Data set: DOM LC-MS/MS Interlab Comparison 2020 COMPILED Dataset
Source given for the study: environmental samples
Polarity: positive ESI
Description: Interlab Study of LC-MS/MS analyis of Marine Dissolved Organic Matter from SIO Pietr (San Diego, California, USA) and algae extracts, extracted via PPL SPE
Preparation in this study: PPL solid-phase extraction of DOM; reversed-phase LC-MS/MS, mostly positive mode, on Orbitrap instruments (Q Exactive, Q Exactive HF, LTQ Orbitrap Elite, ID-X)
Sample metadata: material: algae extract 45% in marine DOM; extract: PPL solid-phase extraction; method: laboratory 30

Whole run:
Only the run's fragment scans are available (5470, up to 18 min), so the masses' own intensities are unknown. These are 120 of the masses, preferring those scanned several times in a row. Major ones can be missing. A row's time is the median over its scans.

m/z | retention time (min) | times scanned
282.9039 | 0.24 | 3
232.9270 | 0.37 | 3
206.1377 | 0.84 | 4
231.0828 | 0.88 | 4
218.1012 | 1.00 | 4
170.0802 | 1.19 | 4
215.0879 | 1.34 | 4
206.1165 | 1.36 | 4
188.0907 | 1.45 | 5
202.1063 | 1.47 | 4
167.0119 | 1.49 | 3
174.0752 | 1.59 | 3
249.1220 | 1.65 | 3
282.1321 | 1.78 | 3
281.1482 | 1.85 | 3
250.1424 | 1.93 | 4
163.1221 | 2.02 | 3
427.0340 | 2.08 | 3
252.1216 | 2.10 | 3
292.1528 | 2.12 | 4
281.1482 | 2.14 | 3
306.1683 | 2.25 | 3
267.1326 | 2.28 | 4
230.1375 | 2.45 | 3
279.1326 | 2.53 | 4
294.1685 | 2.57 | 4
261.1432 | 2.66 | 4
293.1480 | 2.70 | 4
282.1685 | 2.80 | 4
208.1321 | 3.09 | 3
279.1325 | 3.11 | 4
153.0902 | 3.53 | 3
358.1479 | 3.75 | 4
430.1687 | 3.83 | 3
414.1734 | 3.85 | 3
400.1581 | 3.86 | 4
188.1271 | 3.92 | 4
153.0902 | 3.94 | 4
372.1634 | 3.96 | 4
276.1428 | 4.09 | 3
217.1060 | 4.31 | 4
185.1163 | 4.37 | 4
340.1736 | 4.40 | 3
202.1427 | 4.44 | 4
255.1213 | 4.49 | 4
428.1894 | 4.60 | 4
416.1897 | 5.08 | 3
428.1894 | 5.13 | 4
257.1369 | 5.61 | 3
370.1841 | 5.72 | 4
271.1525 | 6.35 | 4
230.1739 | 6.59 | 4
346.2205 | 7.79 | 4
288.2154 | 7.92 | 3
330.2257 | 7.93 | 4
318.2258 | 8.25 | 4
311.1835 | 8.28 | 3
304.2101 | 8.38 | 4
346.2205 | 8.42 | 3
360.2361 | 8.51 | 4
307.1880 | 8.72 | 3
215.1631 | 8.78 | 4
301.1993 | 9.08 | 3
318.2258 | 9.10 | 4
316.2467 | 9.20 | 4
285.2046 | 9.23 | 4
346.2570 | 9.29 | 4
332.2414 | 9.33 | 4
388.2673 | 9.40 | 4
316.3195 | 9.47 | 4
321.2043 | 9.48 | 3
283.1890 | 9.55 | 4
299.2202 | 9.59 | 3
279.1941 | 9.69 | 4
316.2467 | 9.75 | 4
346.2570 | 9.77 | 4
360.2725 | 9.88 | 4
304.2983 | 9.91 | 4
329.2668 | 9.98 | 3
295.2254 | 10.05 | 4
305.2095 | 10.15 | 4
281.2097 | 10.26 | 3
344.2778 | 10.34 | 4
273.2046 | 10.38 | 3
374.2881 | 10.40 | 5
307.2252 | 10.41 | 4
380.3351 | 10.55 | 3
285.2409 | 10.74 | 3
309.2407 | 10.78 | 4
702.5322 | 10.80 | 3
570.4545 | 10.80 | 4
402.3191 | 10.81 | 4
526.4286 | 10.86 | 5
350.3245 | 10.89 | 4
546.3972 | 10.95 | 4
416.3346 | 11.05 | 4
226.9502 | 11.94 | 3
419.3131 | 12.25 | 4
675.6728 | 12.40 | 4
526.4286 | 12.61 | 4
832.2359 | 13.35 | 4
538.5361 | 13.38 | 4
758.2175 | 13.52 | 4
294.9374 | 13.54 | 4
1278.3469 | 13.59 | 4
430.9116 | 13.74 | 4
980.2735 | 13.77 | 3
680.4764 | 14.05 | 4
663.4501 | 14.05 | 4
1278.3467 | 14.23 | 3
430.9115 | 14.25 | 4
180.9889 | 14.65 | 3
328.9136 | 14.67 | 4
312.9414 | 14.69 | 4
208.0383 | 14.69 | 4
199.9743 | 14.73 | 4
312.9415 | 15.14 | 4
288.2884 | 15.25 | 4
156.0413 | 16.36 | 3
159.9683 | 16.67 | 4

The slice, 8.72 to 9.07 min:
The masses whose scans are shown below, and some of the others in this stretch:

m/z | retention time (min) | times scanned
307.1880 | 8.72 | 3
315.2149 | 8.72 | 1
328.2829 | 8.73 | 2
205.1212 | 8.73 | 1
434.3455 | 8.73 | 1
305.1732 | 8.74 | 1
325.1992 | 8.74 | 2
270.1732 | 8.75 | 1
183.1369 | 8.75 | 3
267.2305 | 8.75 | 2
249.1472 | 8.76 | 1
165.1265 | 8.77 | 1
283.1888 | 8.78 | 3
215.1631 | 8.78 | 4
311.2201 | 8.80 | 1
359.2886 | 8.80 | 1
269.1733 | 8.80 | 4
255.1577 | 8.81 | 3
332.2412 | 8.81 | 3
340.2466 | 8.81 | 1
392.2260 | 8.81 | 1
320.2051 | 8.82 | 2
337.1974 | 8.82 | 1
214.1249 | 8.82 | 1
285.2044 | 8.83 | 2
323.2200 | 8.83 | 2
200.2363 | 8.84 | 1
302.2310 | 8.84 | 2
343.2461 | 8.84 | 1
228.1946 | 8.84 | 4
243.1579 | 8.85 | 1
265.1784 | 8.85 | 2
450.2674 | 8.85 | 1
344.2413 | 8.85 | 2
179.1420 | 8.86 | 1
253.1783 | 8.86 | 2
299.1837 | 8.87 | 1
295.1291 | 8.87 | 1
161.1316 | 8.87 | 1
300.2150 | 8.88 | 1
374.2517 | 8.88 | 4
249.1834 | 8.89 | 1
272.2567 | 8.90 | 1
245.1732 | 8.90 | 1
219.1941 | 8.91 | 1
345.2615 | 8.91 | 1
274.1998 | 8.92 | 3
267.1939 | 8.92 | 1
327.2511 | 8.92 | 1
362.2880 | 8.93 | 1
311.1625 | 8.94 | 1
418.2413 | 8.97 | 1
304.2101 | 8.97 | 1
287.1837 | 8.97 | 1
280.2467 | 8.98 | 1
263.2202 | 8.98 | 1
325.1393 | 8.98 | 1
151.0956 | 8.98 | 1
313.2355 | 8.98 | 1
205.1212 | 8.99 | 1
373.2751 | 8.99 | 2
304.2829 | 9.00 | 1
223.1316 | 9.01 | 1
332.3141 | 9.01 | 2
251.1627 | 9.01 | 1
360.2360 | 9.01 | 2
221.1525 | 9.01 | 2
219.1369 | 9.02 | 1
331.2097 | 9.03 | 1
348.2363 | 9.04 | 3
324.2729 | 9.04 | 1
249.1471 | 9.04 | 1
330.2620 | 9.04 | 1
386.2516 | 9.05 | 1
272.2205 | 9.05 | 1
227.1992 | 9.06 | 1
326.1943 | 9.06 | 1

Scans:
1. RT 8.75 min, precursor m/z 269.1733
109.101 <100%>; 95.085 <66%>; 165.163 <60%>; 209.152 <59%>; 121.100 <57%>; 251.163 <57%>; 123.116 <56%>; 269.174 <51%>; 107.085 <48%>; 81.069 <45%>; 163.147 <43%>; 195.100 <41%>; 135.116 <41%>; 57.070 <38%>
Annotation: Ion formula C15H25O4+; adduct and structure open. (p = 1.00).
Peak assignments:
m/z 57.070 C4H9+
m/z 81.069 C6H9+
m/z 95.085 C7H11+
m/z 107.085 C8H11+
m/z 109.101 C8H13+
m/z 121.100 C9H13+
m/z 123.116 C9H15+
m/z 135.116 C10H15+
m/z 163.147 C12H19+
m/z 165.163 C12H21+
m/z 195.100 C11H15O3+ (C4H10O lost)
m/z 209.152 C13H21O2+ (C2H4O2 lost)
m/z 251.163 C15H23O3+ (H2O lost)
m/z 269.174 precursor

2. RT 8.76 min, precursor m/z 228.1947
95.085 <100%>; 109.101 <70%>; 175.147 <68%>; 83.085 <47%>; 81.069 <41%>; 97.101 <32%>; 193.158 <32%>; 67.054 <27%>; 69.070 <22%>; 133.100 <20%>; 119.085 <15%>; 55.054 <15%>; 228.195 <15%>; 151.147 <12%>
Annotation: Ion formula C13H26NO2+; adduct and structure open. (p = 1.00). Likely class: Fatty Acyls.
Peak assignments:
m/z 55.054 C4H7+
m/z 67.054 C5H7+
m/z 69.070 C5H9+
m/z 81.069 C6H9+
m/z 83.085 C6H11+
m/z 95.085 C7H11+
m/z 97.101 C7H13+
m/z 109.101 C8H13+
m/z 119.085 C9H11+
m/z 133.100 C10H13+
m/z 151.147 C11H19+ (C2H7NO2 lost)
m/z 175.147 C13H19+ (2 H2O + NH3 lost)
m/z 193.158 C13H21O+ (H2O + NH3 lost)
m/z 228.195 precursor

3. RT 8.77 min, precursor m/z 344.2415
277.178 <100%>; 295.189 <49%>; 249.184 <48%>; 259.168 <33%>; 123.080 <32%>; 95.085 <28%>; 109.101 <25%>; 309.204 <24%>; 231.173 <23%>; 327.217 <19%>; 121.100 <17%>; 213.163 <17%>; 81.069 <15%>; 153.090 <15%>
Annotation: Ion formula C18H34NO5+; adduct and structure open. (p = 1.00).
Peak assignments:
m/z 81.069 C6H9+
m/z 95.085 C7H11+
m/z 109.101 C8H13+
m/z 121.100 C9H13+
m/z 123.080 C8H11O+
m/z 153.090 C9H13O2+
m/z 213.163 C16H21+
m/z 231.173 C16H23O+
m/z 249.184 C16H25O2+
m/z 259.168 C17H23O2+
m/z 277.178 C17H25O3+
m/z 295.189 C17H27O4+
m/z 309.204 C18H29O4+ (H2O + NH3 lost)

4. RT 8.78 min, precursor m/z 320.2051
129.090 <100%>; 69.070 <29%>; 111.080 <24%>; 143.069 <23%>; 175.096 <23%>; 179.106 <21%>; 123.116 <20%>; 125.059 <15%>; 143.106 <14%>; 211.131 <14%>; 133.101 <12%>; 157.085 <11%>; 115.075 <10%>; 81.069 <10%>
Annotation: Ion C15H30NO6+, likely [M+NH4]+ of C15H26O6; structure open. (p = 0.87).
Peak assignments:
m/z 69.070 C5H9+
m/z 81.069 C6H9+
m/z 111.080 C7H11O+
m/z 115.075 C6H11O2+
m/z 123.116 C9H15+
m/z 125.059 C7H9O2+
m/z 129.090 C7H13O2+
m/z 133.101 C10H13+
m/z 143.069 C7H11O3+
m/z 143.106 C8H15O2+
m/z 157.085 C8H13O3+
m/z 175.096 C8H15O4+
m/z 211.131 C12H19O3+

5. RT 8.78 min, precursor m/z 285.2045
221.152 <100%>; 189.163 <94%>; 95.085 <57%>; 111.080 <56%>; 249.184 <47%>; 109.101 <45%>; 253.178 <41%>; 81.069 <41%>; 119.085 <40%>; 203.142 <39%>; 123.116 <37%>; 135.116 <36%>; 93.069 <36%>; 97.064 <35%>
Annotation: Ion formula C16H29O4+; adduct and structure open. (p = 1.00).
Peak assignments:
m/z 81.069 C6H9+
m/z 93.069 C7H9+
m/z 95.085 C7H11+
m/z 97.064 C6H9O+
m/z 109.101 C8H13+
m/z 111.080 C7H11O+
m/z 119.085 C9H11+
m/z 123.116 C9H15+
m/z 135.116 C10H15+
m/z 189.163 C14H21+
m/z 203.142 C14H19O+
m/z 221.152 C14H21O2+
m/z 249.184 C16H25O2+ (2 H2O lost)
m/z 253.178 C15H25O3+ (CH4O lost)

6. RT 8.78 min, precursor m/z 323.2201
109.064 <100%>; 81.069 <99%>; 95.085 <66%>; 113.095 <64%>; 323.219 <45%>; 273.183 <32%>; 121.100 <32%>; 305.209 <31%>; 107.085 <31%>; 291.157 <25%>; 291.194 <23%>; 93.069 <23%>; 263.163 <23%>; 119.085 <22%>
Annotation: Ion formula C19H31O4+; adduct and structure open. (p = 1.00).
Peak assignments:
m/z 81.069 C6H9+
m/z 93.069 C7H9+
m/z 95.085 C7H11+
m/z 107.085 C8H11+
m/z 109.064 C7H9O+
m/z 113.095 C7H13O+
m/z 119.085 C9H11+
m/z 121.100 C9H13+
m/z 263.163 C16H23O3+ (C3H8O lost)
m/z 273.183 C18H25O2+
m/z 291.194 C18H27O3+ (CH4O lost)
m/z 305.209 C19H29O3+ (H2O lost)
m/z 323.219 precursor

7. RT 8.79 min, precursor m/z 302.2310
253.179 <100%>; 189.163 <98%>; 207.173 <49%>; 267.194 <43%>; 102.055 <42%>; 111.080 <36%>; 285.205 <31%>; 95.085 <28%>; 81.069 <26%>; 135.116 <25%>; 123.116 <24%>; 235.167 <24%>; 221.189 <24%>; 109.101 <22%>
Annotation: Ion formula C16H32NO4+; adduct and structure open. (p = 1.00).
Peak assignments:
m/z 81.069 C6H9+
m/z 95.085 C7H11+
m/z 109.101 C8H13+
m/z 111.080 C7H11O+
m/z 123.116 C9H15+
m/z 135.116 C10H15+
m/z 189.163 C14H21+
m/z 207.173 C14H23O+
m/z 221.189 C15H25O+
m/z 235.167 C15H23O2+
m/z 253.179 C15H25O3+
m/z 267.194 C16H27O3+ (H2O + NH3 lost)
m/z 285.205 C16H29O4+ (NH3 lost)

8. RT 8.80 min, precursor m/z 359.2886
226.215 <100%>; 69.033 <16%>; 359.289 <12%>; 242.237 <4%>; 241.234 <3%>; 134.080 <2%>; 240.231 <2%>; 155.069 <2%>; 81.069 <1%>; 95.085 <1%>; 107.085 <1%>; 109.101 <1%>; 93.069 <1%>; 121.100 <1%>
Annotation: Ion C19H39N2O4+, likely [M+H]+ of C19H38N2O4; structure open. (p = 0.83).
Ranked candidates for C19H38N2O4 [M+H]+:
CCCCCCCCCCCC(=O)NCCN(CCO)CCC(=O)O, p=0.19
CCCCCCCCCCCC(=O)NCCN(CCO)C(C)C(=O)O, p=0.06
not listed, p=0.75
Peak assignments:
m/z 69.033 C4H5O+
m/z 226.215 C14H28NO+
m/z 359.289 precursor

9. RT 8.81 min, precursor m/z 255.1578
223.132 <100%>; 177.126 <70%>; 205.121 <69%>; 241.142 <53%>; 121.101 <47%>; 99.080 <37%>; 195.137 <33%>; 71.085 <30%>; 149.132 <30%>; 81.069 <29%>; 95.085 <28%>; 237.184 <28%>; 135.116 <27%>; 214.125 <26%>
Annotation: Ion C14H23O4+, likely [M+H]+ of C14H22O4; structure open. (p = 0.94).
Peak assignments:
m/z 71.085 C5H11+
m/z 81.069 C6H9+
m/z 95.085 C7H11+
m/z 99.080 C6H11O+
m/z 121.101 C9H13+
m/z 135.116 C10H15+
m/z 149.132 C11H17+
m/z 177.126 C12H17O+ (C2H6O3 lost)
m/z 195.137 C12H19O2+ (C2H4O2 lost)
m/z 205.121 C13H17O2+
m/z 223.132 C13H19O3+ (CH4O lost)
m/z 241.142 C13H21O4+ (CH2 lost)

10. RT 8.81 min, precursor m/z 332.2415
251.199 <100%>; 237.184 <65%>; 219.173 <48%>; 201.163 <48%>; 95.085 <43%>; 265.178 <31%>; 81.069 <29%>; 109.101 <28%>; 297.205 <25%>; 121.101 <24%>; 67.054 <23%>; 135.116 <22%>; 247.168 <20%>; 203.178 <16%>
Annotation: Ion formula C17H34NO5+; adduct and structure open. (p = 1.00).
Peak assignments:
m/z 67.054 C5H7+
m/z 81.069 C6H9+
m/z 95.085 C7H11+
m/z 109.101 C8H13+
m/z 121.101 C9H13+
m/z 135.116 C10H15+
m/z 201.163 C15H21+
m/z 203.178 C15H23+
m/z 219.173 C15H23O+
m/z 237.184 C15H25O2+
m/z 247.168 C16H23O2+
m/z 251.199 C16H27O2+
m/z 265.178 C16H25O3+
m/z 297.205 C17H29O4+ (H2O + NH3 lost)

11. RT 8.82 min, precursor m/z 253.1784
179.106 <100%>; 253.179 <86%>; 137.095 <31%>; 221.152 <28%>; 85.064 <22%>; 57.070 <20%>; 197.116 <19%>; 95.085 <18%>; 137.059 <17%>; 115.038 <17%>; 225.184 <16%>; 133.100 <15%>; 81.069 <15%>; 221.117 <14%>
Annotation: Ion formula C15H25O3+; adduct and structure open. (p = 1.00).
Peak assignments:
m/z 57.070 C4H9+
m/z 81.069 C6H9+
m/z 85.064 C5H9O+
m/z 95.085 C7H11+
m/z 115.038 C5H7O3+
m/z 133.100 C10H13+
m/z 137.059 C8H9O2+
m/z 137.095 C9H13O+
m/z 179.106 C11H15O2+ (C4H10O lost)
m/z 197.116 C11H17O3+ (C4H8 lost)
m/z 221.152 C14H21O2+ (CH4O lost)
m/z 225.184 C14H25O2+ (CO lost)
m/z 253.179 precursor

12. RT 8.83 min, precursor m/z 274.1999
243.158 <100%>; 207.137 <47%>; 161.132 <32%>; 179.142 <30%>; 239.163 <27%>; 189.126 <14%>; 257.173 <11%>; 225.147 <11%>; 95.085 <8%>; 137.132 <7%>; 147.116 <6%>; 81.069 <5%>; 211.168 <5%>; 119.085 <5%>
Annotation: Ion formula C14H28NO4+; adduct and structure open. (p = 1.00).
Peak assignments:
m/z 81.069 C6H9+
m/z 95.085 C7H11+
m/z 119.085 C9H11+
m/z 137.132 C10H17+
m/z 147.116 C11H15+
m/z 161.132 C12H17+
m/z 179.142 C12H19O+
m/z 189.126 C13H17O+
m/z 207.137 C13H19O2+
m/z 211.168 C13H23O2+ (CH5NO2 lost)
m/z 225.147 C13H21O3+
m/z 239.163 C14H23O3+ (H2O + NH3 lost)
m/z 243.158 C13H23O4+ (CH5N lost)
m/z 257.173 C14H25O4+ (NH3 lost)

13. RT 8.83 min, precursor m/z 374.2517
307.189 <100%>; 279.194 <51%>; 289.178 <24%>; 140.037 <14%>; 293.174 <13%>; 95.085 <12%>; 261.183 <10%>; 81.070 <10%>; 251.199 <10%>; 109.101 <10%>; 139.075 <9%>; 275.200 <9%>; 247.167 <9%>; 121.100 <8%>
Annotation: Ion C19H36NO6+, likely [M+NH4]+ of C19H32O6; structure open. (p = 0.98).
Peak assignments:
m/z 81.070 C6H9+
m/z 95.085 C7H11+
m/z 109.101 C8H13+
m/z 121.100 C9H13+
m/z 139.075 C8H11O2+
m/z 247.167 C16H23O2+
m/z 251.199 C16H27O2+
m/z 261.183 C17H25O2+
m/z 275.200 C18H27O2+
m/z 279.194 C17H27O3+
m/z 289.178 C18H25O3+
m/z 293.174 C17H25O4+
m/z 307.189 C18H27O4+

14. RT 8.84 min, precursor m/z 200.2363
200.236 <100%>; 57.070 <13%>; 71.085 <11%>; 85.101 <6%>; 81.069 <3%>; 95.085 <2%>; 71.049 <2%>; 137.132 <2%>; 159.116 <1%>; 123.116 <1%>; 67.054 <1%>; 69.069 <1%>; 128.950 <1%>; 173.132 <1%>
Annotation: Ion formula C13H30N+; adduct and structure open. (p = 0.99).
Peak assignments:
m/z 57.070 C4H9+
m/z 69.069 C5H9+
m/z 71.085 C5H11+
m/z 85.101 C6H13+
m/z 200.236 precursor

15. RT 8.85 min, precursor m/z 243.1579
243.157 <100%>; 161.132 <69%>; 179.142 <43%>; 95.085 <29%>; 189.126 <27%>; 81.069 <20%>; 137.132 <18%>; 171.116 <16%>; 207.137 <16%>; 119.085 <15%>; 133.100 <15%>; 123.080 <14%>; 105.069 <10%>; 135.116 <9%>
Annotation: Ion formula C13H23O4+; adduct and structure open. (p = 1.00). Likely class: Fatty Acyls.
Peak assignments:
m/z 81.069 C6H9+
m/z 95.085 C7H11+
m/z 105.069 C8H9+
m/z 119.085 C9H11+
m/z 123.080 C8H11O+
m/z 133.100 C10H13+
m/z 135.116 C10H15+
m/z 137.132 C10H17+
m/z 161.132 C12H17+
m/z 171.116 C13H15+
m/z 179.142 C12H19O+ (CH2O2 + H2O lost)
m/z 189.126 C13H17O+ (3 H2O lost)
m/z 207.137 C13H19O2+ (2 H2O lost)
m/z 243.157 precursor

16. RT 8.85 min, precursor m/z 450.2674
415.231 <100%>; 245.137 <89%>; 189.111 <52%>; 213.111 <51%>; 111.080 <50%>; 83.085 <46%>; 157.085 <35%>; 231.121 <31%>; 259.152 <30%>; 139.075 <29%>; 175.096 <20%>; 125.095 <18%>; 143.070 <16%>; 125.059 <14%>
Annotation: Ion C21H40NO9+, likely [M+NH4]+ of C21H36O9; structure open. (p = 1.00). Likely class: Glycerolipids.
Peak assignments:
m/z 83.085 C6H11+
m/z 111.080 C7H11O+
m/z 125.059 C7H9O2+
m/z 125.095 C8H13O+
m/z 139.075 C8H11O2+
m/z 143.070 C7H11O3+
m/z 157.085 C8H13O3+
m/z 175.096 C8H15O4+
m/z 189.111 C9H17O4+
m/z 213.111 C11H17O4+
m/z 231.121 C11H19O5+
m/z 245.137 C12H21O5+
m/z 259.152 C13H23O5+
m/z 415.231 C21H35O8+ (H2O + NH3 lost)

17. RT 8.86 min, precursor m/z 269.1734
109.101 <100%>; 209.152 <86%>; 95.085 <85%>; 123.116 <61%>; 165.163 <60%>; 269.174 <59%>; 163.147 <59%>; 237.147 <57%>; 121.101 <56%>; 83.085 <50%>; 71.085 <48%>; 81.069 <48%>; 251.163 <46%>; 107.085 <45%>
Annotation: Ion formula C15H25O4+; adduct and structure open. (p = 1.00).
Peak assignments:
m/z 71.085 C5H11+
m/z 81.069 C6H9+
m/z 83.085 C6H11+
m/z 95.085 C7H11+
m/z 107.085 C8H11+
m/z 109.101 C8H13+
m/z 121.101 C9H13+
m/z 123.116 C9H15+
m/z 163.147 C12H19+
m/z 165.163 C12H21+
m/z 209.152 C13H21O2+ (C2H4O2 lost)
m/z 237.147 C14H21O3+ (CH4O lost)
m/z 251.163 C15H23O3+ (H2O lost)
m/z 269.174 precursor

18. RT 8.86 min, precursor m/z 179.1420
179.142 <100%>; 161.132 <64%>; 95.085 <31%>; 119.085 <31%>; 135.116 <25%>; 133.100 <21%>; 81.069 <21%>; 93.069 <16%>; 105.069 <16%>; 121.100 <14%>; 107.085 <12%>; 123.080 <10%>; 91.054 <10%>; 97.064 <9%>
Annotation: Ion formula C12H19O+; adduct and structure open. (p = 1.00).
Peak assignments:
m/z 81.069 C6H9+ (C6H10O lost)
m/z 91.054 C7H7+ (C5H12O lost)
m/z 93.069 C7H9+ (C5H10O lost)
m/z 95.085 C7H11+ (C5H8O lost)
m/z 97.064 C6H9O+ (C6H10 lost)
m/z 105.069 C8H9+ (C4H10O lost)
m/z 107.085 C8H11+ (C4H8O lost)
m/z 119.085 C9H11+ (C3H8O lost)
m/z 121.100 C9H13+ (C3H6O lost)
m/z 123.080 C8H11O+ (C4H8 lost)
m/z 133.100 C10H13+ (C2H6O lost)
m/z 135.116 C10H15+ (C2H4O lost)
m/z 161.132 C12H17+ (H2O lost)
m/z 179.142 precursor

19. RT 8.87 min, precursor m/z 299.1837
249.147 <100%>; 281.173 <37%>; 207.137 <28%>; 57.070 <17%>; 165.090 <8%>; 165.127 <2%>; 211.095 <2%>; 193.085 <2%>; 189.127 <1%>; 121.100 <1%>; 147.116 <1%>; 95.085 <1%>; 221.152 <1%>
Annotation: Ion C16H27O5+, likely [M+H]+ of C16H26O5; structure open. (p = 0.97).
Peak assignments:
m/z 57.070 C4H9+
m/z 165.090 C10H13O2+
m/z 207.137 C13H19O2+ (C3H8O3 lost)
m/z 249.147 C15H21O3+
m/z 281.173 C16H25O4+ (H2O lost)

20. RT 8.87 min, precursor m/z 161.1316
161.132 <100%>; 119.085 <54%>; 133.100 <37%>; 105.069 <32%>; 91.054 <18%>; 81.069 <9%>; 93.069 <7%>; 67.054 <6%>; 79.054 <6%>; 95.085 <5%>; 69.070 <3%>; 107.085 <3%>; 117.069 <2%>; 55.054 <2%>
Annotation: Ion formula C12H17+; adduct and structure open. (p = 0.99).
Peak assignments:
m/z 67.054 C5H7+ (C7H10 lost)
m/z 69.070 C5H9+ (C7H8 lost)
m/z 79.054 C6H7+ (C6H10 lost)
m/z 81.069 C6H9+ (C6H8 lost)
m/z 91.054 C7H7+ (C5H10 lost)
m/z 93.069 C7H9+ (C5H8 lost)
m/z 95.085 C7H11+ (C5H6 lost)
m/z 105.069 C8H9+ (C4H8 lost)
m/z 107.085 C8H11+ (C4H6 lost)
m/z 119.085 C9H11+ (C3H6 lost)
m/z 133.100 C10H13+ (C2H4 lost)
m/z 161.132 precursor

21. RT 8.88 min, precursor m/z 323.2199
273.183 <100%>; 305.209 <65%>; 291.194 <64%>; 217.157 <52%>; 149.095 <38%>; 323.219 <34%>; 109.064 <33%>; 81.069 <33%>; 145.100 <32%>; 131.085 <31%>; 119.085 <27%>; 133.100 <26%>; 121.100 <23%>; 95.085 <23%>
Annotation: Ion formula C19H31O4+; adduct and structure open. (p = 1.00).
Peak assignments:
m/z 81.069 C6H9+
m/z 95.085 C7H11+
m/z 109.064 C7H9O+
m/z 119.085 C9H11+
m/z 121.100 C9H13+
m/z 131.085 C10H11+
m/z 133.100 C10H13+
m/z 145.100 C11H13+
m/z 149.095 C10H13O+
m/z 217.157 C15H21O+
m/z 273.183 C18H25O2+
m/z 291.194 C18H27O3+ (CH4O lost)
m/z 305.209 C19H29O3+ (H2O lost)
m/z 323.219 precursor

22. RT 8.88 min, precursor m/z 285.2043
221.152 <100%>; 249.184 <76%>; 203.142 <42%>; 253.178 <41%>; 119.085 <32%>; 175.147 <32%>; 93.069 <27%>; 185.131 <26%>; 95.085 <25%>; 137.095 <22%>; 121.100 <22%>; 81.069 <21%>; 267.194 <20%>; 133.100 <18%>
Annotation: Ion C16H29O4+, likely [M+H]+ of C16H28O4; structure open. (p = 0.82).
Ranked candidates for C16H28O4 [M+H]+:
dimethyl tetradec-2-enedioate, COC(=O)C=CCCCCCCCCCCC(=O)OC, p=0.07
not listed, p=0.93
Peak assignments:
m/z 81.069 C6H9+
m/z 93.069 C7H9+
m/z 95.085 C7H11+
m/z 119.085 C9H11+
m/z 121.100 C9H13+
m/z 133.100 C10H13+
m/z 137.095 C9H13O+
m/z 175.147 C13H19+
m/z 185.131 C14H17+
m/z 203.142 C14H19O+
m/z 221.152 C14H21O2+
m/z 249.184 C16H25O2+ (2 H2O lost)
m/z 253.178 C15H25O3+ (CH4O lost)
m/z 267.194 C16H27O3+ (H2O lost)

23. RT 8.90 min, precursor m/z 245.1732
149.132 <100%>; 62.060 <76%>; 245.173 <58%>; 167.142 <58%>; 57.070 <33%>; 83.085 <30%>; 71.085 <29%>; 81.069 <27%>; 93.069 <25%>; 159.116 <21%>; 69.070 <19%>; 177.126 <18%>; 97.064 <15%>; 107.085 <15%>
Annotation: Ion C13H25O4+, likely [M+H]+ of C13H24O4; structure open. (p = 0.99).
Peak assignments:
m/z 57.070 C4H9+
m/z 69.070 C5H9+
m/z 71.085 C5H11+
m/z 81.069 C6H9+
m/z 83.085 C6H11+
m/z 93.069 C7H9+
m/z 97.064 C6H9O+
m/z 107.085 C8H11+
m/z 149.132 C11H17+
m/z 159.116 C12H15+
m/z 167.142 C11H19O+ (C2H6O3 lost)
m/z 177.126 C12H17O+
m/z 245.173 precursor

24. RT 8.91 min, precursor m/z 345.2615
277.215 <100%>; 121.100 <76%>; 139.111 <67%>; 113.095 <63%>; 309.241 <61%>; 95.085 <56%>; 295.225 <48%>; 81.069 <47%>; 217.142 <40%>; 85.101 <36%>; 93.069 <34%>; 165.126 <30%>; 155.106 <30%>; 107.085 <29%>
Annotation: Tentatively the lipid FA 18:1;O3 methyl ester (C19H36O5, [M+H]+). (p = 0.53).
Peak assignments:
m/z 81.069 C6H9+
m/z 85.101 C6H13+
m/z 93.069 C7H9+
m/z 95.085 C7H11+
m/z 107.085 C8H11+
m/z 113.095 C7H13O+
m/z 121.100 C9H13+
m/z 139.111 C9H15O+
m/z 155.106 C9H15O2+
m/z 165.126 C11H17O+
m/z 217.142 C11H21O4+
m/z 277.215 C18H29O2+
m/z 295.225 C18H31O3+
m/z 309.241 C19H33O3+ (2 H2O lost)

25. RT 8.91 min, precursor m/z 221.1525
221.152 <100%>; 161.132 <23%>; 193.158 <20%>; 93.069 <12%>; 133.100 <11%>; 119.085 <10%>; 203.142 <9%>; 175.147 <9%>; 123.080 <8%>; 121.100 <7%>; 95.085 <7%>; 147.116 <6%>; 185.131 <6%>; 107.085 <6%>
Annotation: Ion formula C14H21O2+; adduct and structure open. (p = 1.00).
Peak assignments:
m/z 93.069 C7H9+
m/z 95.085 C7H11+
m/z 107.085 C8H11+
m/z 119.085 C9H11+
m/z 121.100 C9H13+
m/z 123.080 C8H11O+ (C6H10O lost)
m/z 133.100 C10H13+ (C4H8O2 lost)
m/z 147.116 C11H15+ (C3H6O2 lost)
m/z 161.132 C12H17+ (C2H4O2 lost)
m/z 175.147 C13H19+ (CH2O2 lost)
m/z 185.131 C14H17+ (2 H2O lost)
m/z 193.158 C13H21O+ (CO lost)
m/z 203.142 C14H19O+ (H2O lost)
m/z 221.152 precursor

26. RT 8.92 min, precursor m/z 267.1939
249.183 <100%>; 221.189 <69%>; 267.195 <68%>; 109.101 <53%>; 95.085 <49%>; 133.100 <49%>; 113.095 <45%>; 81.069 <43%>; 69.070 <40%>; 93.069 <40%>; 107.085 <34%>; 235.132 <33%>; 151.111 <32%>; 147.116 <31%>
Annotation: Ion formula C16H27O3+; adduct and structure open. (p = 1.00).
Peak assignments:
m/z 69.070 C5H9+
m/z 81.069 C6H9+
m/z 93.069 C7H9+
m/z 95.085 C7H11+
m/z 107.085 C8H11+
m/z 109.101 C8H13+
m/z 113.095 C7H13O+
m/z 133.100 C10H13+
m/z 147.116 C11H15+
m/z 151.111 C10H15O+
m/z 221.189 C15H25O+ (CH2O2 lost)
m/z 249.183 C16H25O2+ (H2O lost)
m/z 267.195 precursor

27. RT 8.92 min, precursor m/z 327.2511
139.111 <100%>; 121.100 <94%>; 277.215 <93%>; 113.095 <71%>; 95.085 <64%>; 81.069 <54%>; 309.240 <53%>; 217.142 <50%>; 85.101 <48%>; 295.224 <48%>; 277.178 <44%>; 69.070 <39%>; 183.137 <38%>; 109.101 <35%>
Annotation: Elutes with scan 24, and the two masses fit one molecule, C19H36O5, as [M+H]+ there and [M+H-H2O]+ here. That would make the ion C19H35O4+.
Peak assignments:
m/z 69.070 C5H9+
m/z 81.069 C6H9+
m/z 85.101 C6H13+
m/z 95.085 C7H11+
m/z 109.101 C8H13+
m/z 113.095 C7H13O+
m/z 121.100 C9H13+
m/z 139.111 C9H15O+
m/z 183.137 C11H19O2+
m/z 217.142 C11H21O4+
m/z 277.215 C18H29O2+
m/z 295.224 C18H31O3+ (CH4O lost)
m/z 309.240 C19H33O3+ (H2O lost)

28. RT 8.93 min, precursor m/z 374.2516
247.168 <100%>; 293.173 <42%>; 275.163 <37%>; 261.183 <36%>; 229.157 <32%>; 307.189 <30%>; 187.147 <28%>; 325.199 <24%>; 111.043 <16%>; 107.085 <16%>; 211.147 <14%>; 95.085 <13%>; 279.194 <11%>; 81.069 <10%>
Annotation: Ion C19H36NO6+, likely [M+NH4]+ of C19H32O6; structure open. (p = 0.99).
Peak assignments:
m/z 81.069 C6H9+
m/z 95.085 C7H11+
m/z 107.085 C8H11+
m/z 111.043 C6H7O2+
m/z 187.147 C14H19+
m/z 211.147 C16H19+
m/z 229.157 C16H21O+
m/z 247.168 C16H23O2+
m/z 261.183 C17H25O2+
m/z 275.163 C17H23O3+
m/z 279.194 C17H27O3+
m/z 293.173 C17H25O4+
m/z 307.189 C18H27O4+
m/z 325.199 C18H29O5+

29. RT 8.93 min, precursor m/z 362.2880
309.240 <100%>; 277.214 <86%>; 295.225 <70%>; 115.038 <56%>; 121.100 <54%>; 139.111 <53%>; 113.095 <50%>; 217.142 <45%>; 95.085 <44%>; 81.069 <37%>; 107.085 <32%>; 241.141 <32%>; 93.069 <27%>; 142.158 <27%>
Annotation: Comes out with scan 24, and together they fit one molecule, C19H36O5, as [M+H]+ there and [M+NH4]+ here. So this ion is probably C19H40NO5+.
Peak assignments:
m/z 81.069 C6H9+
m/z 93.069 C7H9+
m/z 95.085 C7H11+
m/z 107.085 C8H11+
m/z 113.095 C7H13O+
m/z 115.038 C5H7O3+
m/z 121.100 C9H13+
m/z 139.111 C9H15O+
m/z 217.142 C11H21O4+
m/z 277.214 C18H29O2+
m/z 295.225 C18H31O3+
m/z 309.240 C19H33O3+ (2 H2O + NH3 lost)

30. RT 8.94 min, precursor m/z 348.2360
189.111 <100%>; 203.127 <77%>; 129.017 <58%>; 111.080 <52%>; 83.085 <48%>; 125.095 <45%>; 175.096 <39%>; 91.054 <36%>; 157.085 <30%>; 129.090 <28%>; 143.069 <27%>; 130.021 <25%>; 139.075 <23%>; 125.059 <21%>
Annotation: Ion C17H34NO6+, likely [M+NH4]+ of C17H30O6; structure open. (p = 0.80). Likely class: Fatty Acyls.
Ranked candidates for C17H30O6 [M+NH4]+:
O=C(O)CCCCCCCOC(=O)CCCCCCCC(=O)O (in silico), p=0.11
not listed, p=0.89
Peak assignments:
m/z 83.085 C6H11+
m/z 91.054 C7H7+
m/z 111.080 C7H11O+
m/z 125.059 C7H9O2+
m/z 125.095 C8H13O+
m/z 129.017 C5H5O4+
m/z 129.090 C7H13O2+
m/z 139.075 C8H11O2+
m/z 143.069 C7H11O3+
m/z 157.085 C8H13O3+
m/z 175.096 C8H15O4+
m/z 189.111 C9H17O4+
m/z 203.127 C10H19O4+

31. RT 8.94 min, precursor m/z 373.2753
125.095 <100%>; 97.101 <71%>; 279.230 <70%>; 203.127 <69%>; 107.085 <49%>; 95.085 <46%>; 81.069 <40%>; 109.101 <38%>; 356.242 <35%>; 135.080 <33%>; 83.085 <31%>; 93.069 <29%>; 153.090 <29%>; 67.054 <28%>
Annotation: By mass alone: 153.090 C9H13O2+, 135.080 C9H11O+, 125.095 C8H13O+, 109.101 C8H13+, 107.085 C8H11+, 97.101 C7H13+, 95.085 C7H11+, 93.069 C7H9+, 83.085 C6H11+, 81.069 C6H9+, 67.054 C5H7+. Ranked ion formulas (unconfirmed): C21H41O3S+, score 0.36.

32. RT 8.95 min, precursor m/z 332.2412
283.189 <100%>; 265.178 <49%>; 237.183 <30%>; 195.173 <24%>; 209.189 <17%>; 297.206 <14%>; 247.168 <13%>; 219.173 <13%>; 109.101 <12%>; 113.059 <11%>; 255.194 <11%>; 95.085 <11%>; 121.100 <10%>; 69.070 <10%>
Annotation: Ion C17H34NO5+, likely [M+NH4]+ of C17H30O5; structure open. (p = 0.99).
Peak assignments:
m/z 69.070 C5H9+
m/z 95.085 C7H11+
m/z 109.101 C8H13+
m/z 113.059 C6H9O2+
m/z 121.100 C9H13+
m/z 195.173 C13H23O+
m/z 209.189 C14H25O+
m/z 219.173 C15H23O+
m/z 237.183 C15H25O2+
m/z 247.168 C16H23O2+
m/z 255.194 C15H27O3+ (C2H7NO2 lost)
m/z 265.178 C16H25O3+
m/z 283.189 C16H27O4+

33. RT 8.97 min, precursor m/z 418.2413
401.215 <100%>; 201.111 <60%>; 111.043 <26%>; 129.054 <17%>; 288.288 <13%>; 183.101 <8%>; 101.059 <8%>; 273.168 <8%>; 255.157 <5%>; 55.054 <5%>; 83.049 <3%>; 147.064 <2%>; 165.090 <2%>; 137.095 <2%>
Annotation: Ion formula C20H36NO8+; adduct and structure open. (p = 1.00). Likely class: Carboxylic acids and derivatives.
Peak assignments:
m/z 55.054 C4H7+
m/z 101.059 C5H9O2+
m/z 111.043 C6H7O2+
m/z 129.054 C6H9O3+
m/z 183.101 C10H15O3+
m/z 201.111 C10H17O4+
m/z 255.157 C14H23O4+
m/z 273.168 C14H25O5+
m/z 401.215 C20H33O8+ (NH3 lost)

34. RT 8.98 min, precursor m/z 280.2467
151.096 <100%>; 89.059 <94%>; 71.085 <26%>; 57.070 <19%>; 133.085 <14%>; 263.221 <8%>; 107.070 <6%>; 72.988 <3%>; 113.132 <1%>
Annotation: Ion C14H34NO4+, likely [M+NH4]+ of C14H30O4; structure open. (p = 0.97). Likely class: Organooxygen compounds.
Ranked candidates for C14H30O4 [M+NH4]+:
2-[2-(2-octoxyethoxy)ethoxy]ethanol, CCCCCCCCOCCOCCOCCO, p=0.43
not listed, p=0.57
Peak assignments:
m/z 57.070 C4H9+
m/z 71.085 C5H11+
m/z 107.070 C4H11O3+
m/z 151.096 C6H15O4+
m/z 263.221 C14H31O4+ (NH3 lost)

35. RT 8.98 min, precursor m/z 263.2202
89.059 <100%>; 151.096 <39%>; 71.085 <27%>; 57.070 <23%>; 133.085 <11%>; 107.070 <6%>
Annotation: Appears at about the same time as scan 34, and the two masses fit one molecule, C14H30O4, as [M+NH4]+ there and [M+H]+ here. Tentatively 2-[2-(2-octoxyethoxy)ethoxy]ethanol, CCCCCCCCOCCOCCOCCO (C14H30O4, [M+H]+). (p = 0.59). Likely class: Organooxygen compounds.
Ranked candidates for C14H30O4 [M+H]+:
2-[2-(2-octoxyethoxy)ethoxy]ethanol, CCCCCCCCOCCOCCOCCO, p=0.59
2-[2-[2-(2-ethylhexoxy)ethoxy]ethoxy]ethanol, CCCCC(CC)COCCOCCOCCO, p=0.04
not listed, p=0.37
Peak assignments:
m/z 57.070 C4H9+
m/z 71.085 C5H11+
m/z 107.070 C4H11O3+
m/z 151.096 C6H15O4+

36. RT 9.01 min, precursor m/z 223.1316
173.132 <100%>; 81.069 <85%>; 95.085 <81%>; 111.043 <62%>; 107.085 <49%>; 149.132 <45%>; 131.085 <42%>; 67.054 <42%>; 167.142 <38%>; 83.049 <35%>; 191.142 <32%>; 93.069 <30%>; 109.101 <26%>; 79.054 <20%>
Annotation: Ion formula C13H19O3+; adduct and structure open. May be an in-source fragment. (p = 1.00).
Peak assignments:
m/z 67.054 C5H7+
m/z 79.054 C6H7+
m/z 81.069 C6H9+
m/z 83.049 C5H7O+
m/z 93.069 C7H9+
m/z 95.085 C7H11+
m/z 107.085 C8H11+
m/z 109.101 C8H13+
m/z 111.043 C6H7O2+
m/z 131.085 C10H11+ (C3H8O3 lost)
m/z 149.132 C11H17+ (C2H2O3 lost)
m/z 167.142 C11H19O+ (C2O2 lost)

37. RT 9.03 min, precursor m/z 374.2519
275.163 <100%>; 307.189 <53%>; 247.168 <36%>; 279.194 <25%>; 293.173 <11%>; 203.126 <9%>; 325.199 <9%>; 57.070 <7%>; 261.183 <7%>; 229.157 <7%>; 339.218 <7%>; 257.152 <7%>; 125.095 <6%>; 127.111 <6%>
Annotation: [M+NH4]+ of C19H32O6; a weak lead is dimethyl 6,12-dioxoheptadecanedioate, COC(=O)CCCCC(=O)CCCCCC(=O)CCCCC(=O)OC or something close to it. (p = 0.50).
Peak assignments:
m/z 57.070 C4H9+
m/z 125.095 C8H13O+
m/z 127.111 C8H15O+
m/z 203.126 C10H19O4+
m/z 229.157 C16H21O+
m/z 247.168 C16H23O2+
m/z 257.152 C17H21O2+
m/z 261.183 C17H25O2+
m/z 275.163 C17H23O3+
m/z 279.194 C17H27O3+
m/z 293.173 C17H25O4+
m/z 307.189 C18H27O4+
m/z 325.199 C18H29O5+

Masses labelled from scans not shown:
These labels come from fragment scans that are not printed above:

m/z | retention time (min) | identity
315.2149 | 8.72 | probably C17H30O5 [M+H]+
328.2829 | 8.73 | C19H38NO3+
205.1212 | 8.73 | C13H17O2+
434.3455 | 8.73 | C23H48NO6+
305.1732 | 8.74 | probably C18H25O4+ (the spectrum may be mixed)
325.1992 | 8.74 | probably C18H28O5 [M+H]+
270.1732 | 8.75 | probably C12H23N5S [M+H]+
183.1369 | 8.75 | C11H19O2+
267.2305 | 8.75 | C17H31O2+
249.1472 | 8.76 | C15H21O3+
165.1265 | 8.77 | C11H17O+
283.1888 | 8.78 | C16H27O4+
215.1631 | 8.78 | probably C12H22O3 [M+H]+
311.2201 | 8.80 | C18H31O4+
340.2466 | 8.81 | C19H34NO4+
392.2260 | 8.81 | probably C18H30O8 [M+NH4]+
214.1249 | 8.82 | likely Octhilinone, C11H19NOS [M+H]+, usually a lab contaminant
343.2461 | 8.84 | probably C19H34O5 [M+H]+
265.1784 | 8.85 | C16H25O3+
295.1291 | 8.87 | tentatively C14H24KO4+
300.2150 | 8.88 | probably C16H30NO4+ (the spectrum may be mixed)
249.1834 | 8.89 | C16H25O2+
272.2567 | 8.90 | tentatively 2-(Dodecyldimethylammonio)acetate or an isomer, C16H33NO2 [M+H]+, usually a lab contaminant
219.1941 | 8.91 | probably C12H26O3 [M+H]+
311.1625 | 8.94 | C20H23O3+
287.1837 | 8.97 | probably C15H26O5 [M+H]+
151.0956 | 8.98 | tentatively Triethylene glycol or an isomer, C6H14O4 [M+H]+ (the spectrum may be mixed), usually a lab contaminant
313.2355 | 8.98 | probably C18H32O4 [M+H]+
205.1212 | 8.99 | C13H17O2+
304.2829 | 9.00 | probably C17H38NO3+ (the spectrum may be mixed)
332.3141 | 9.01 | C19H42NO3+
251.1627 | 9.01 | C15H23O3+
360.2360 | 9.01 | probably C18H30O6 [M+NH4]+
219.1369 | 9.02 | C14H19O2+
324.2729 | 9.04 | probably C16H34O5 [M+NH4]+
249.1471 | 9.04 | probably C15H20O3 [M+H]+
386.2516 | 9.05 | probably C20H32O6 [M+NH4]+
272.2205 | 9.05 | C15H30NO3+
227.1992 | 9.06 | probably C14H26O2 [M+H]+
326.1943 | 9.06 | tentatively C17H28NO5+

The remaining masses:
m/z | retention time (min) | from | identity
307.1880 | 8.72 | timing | probably [M+H-H2O]+ of the molecule that gives 325.1992 (C18H28O5)
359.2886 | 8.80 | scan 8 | probably C19H38N2O4 [M+H]+
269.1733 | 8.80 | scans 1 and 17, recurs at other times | C15H25O4+ (perhaps background, or a peak's tail)
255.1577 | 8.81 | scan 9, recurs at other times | probably C14H22O4 [M+H]+ (perhaps background, or a peak's tail)
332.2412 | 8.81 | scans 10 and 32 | probably C17H30O5 [M+NH4]+
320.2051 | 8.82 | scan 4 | probably C15H26O6 [M+NH4]+
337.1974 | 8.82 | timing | probably [M+Na]+ of the molecule that gives 332.2412 (C17H30O5)
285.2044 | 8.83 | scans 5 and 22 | probably C16H28O4 [M+H]+
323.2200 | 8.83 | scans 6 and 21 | C19H31O4+
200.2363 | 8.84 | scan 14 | C13H30N+
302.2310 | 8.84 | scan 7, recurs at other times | C16H32NO4+ (perhaps background, or a peak's tail)
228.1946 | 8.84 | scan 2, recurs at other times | C13H26NO2+ (perhaps background, or a peak's tail)
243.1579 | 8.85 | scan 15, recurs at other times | C13H23O4+ (perhaps background, or a peak's tail)
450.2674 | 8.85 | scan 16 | probably C21H36O9 [M+NH4]+
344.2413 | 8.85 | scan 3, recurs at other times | C18H34NO5+ (perhaps background, or a peak's tail)
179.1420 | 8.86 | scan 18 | C12H19O+
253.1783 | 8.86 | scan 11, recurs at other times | C15H25O3+ (perhaps background, or a peak's tail)
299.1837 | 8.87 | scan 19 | probably C16H26O5 [M+H]+
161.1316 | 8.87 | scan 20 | C12H17+
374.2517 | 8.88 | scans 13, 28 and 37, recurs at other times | tentatively dimethyl 6,12-dioxoheptadecanedioate or an isomer, C19H32O6 [M+NH4]+ (perhaps background, or a peak's tail)
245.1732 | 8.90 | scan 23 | probably C13H24O4 [M+H]+
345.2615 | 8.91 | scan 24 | tentatively FA 18:1;O3 methyl ester, C19H36O5 [M+H]+
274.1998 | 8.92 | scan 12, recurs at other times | C14H28NO4+ (perhaps background, or a peak's tail)
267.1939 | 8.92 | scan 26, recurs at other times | C16H27O3+ (perhaps background, or a peak's tail)
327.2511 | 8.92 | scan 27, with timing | probably [M+H-H2O]+ of the molecule that gives 345.2615 (tentatively FA 18:1;O3 methyl ester)
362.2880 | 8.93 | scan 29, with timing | probably [M+NH4]+ of the molecule that gives 345.2615 (tentatively FA 18:1;O3 methyl ester)
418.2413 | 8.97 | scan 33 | C20H36NO8+
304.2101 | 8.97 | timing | probably [M+NH4]+ of the molecule that gives 287.1837 (C15H26O5)
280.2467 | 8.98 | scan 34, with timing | probably [M+NH4]+ of the molecule that gives 263.2202 (tentatively 2-[2-(2-octoxyethoxy)ethoxy]ethanol), usually a lab contaminant
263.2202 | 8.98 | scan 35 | tentatively 2-[2-(2-octoxyethoxy)ethoxy]ethanol, C14H30O4 [M+H]+, usually a lab contaminant
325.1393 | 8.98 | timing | probably [M+K]+ of the molecule that gives 287.1837 (C15H26O5)
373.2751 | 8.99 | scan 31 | no label
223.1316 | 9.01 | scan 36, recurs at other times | C13H19O3+ (perhaps background, or a peak's tail)
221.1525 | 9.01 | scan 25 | C14H21O2+
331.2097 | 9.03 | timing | probably [M+H]+ of the molecule that gives 348.2363 (C17H30O6)
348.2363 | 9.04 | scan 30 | probably C17H30O6 [M+NH4]+
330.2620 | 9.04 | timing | probably [M+NH4]+ of the molecule that gives 313.2355 (C18H32O4)

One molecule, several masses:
- At 8.74 min, 2 masses probably come from one molecule, C18H28O5: 325.1992 [M+H]+ and 307.1880 [M+H-H2O]+.
- At 8.81 min, 2 masses probably come from one molecule, C17H30O5: 332.2412 [M+NH4]+ and 337.1974 [M+Na]+.
- At 8.91 min, 3 masses probably come from one molecule, tentatively FA 18:1;O3 methyl ester (C19H36O5): 345.2615 [M+H]+, 362.2880 [M+NH4]+ and 327.2511 [M+H-H2O]+.
- At 8.97 min, 3 masses probably come from one molecule, C15H26O5: 287.1837 [M+H]+, 304.2101 [M+NH4]+ and 325.1393 [M+K]+.
- At 8.98 min, 2 masses probably come from one molecule, tentatively 2-[2-(2-octoxyethoxy)ethoxy]ethanol (C14H30O4), usually a lab contaminant: 263.2202 [M+H]+ and 280.2467 [M+NH4]+.
- At 8.98 min, 2 masses probably come from one molecule, C18H32O4: 313.2355 [M+H]+ and 330.2620 [M+NH4]+.
- At 9.04 min, 2 masses probably come from one molecule, C17H30O6: 348.2363 [M+NH4]+ and 331.2097 [M+H]+.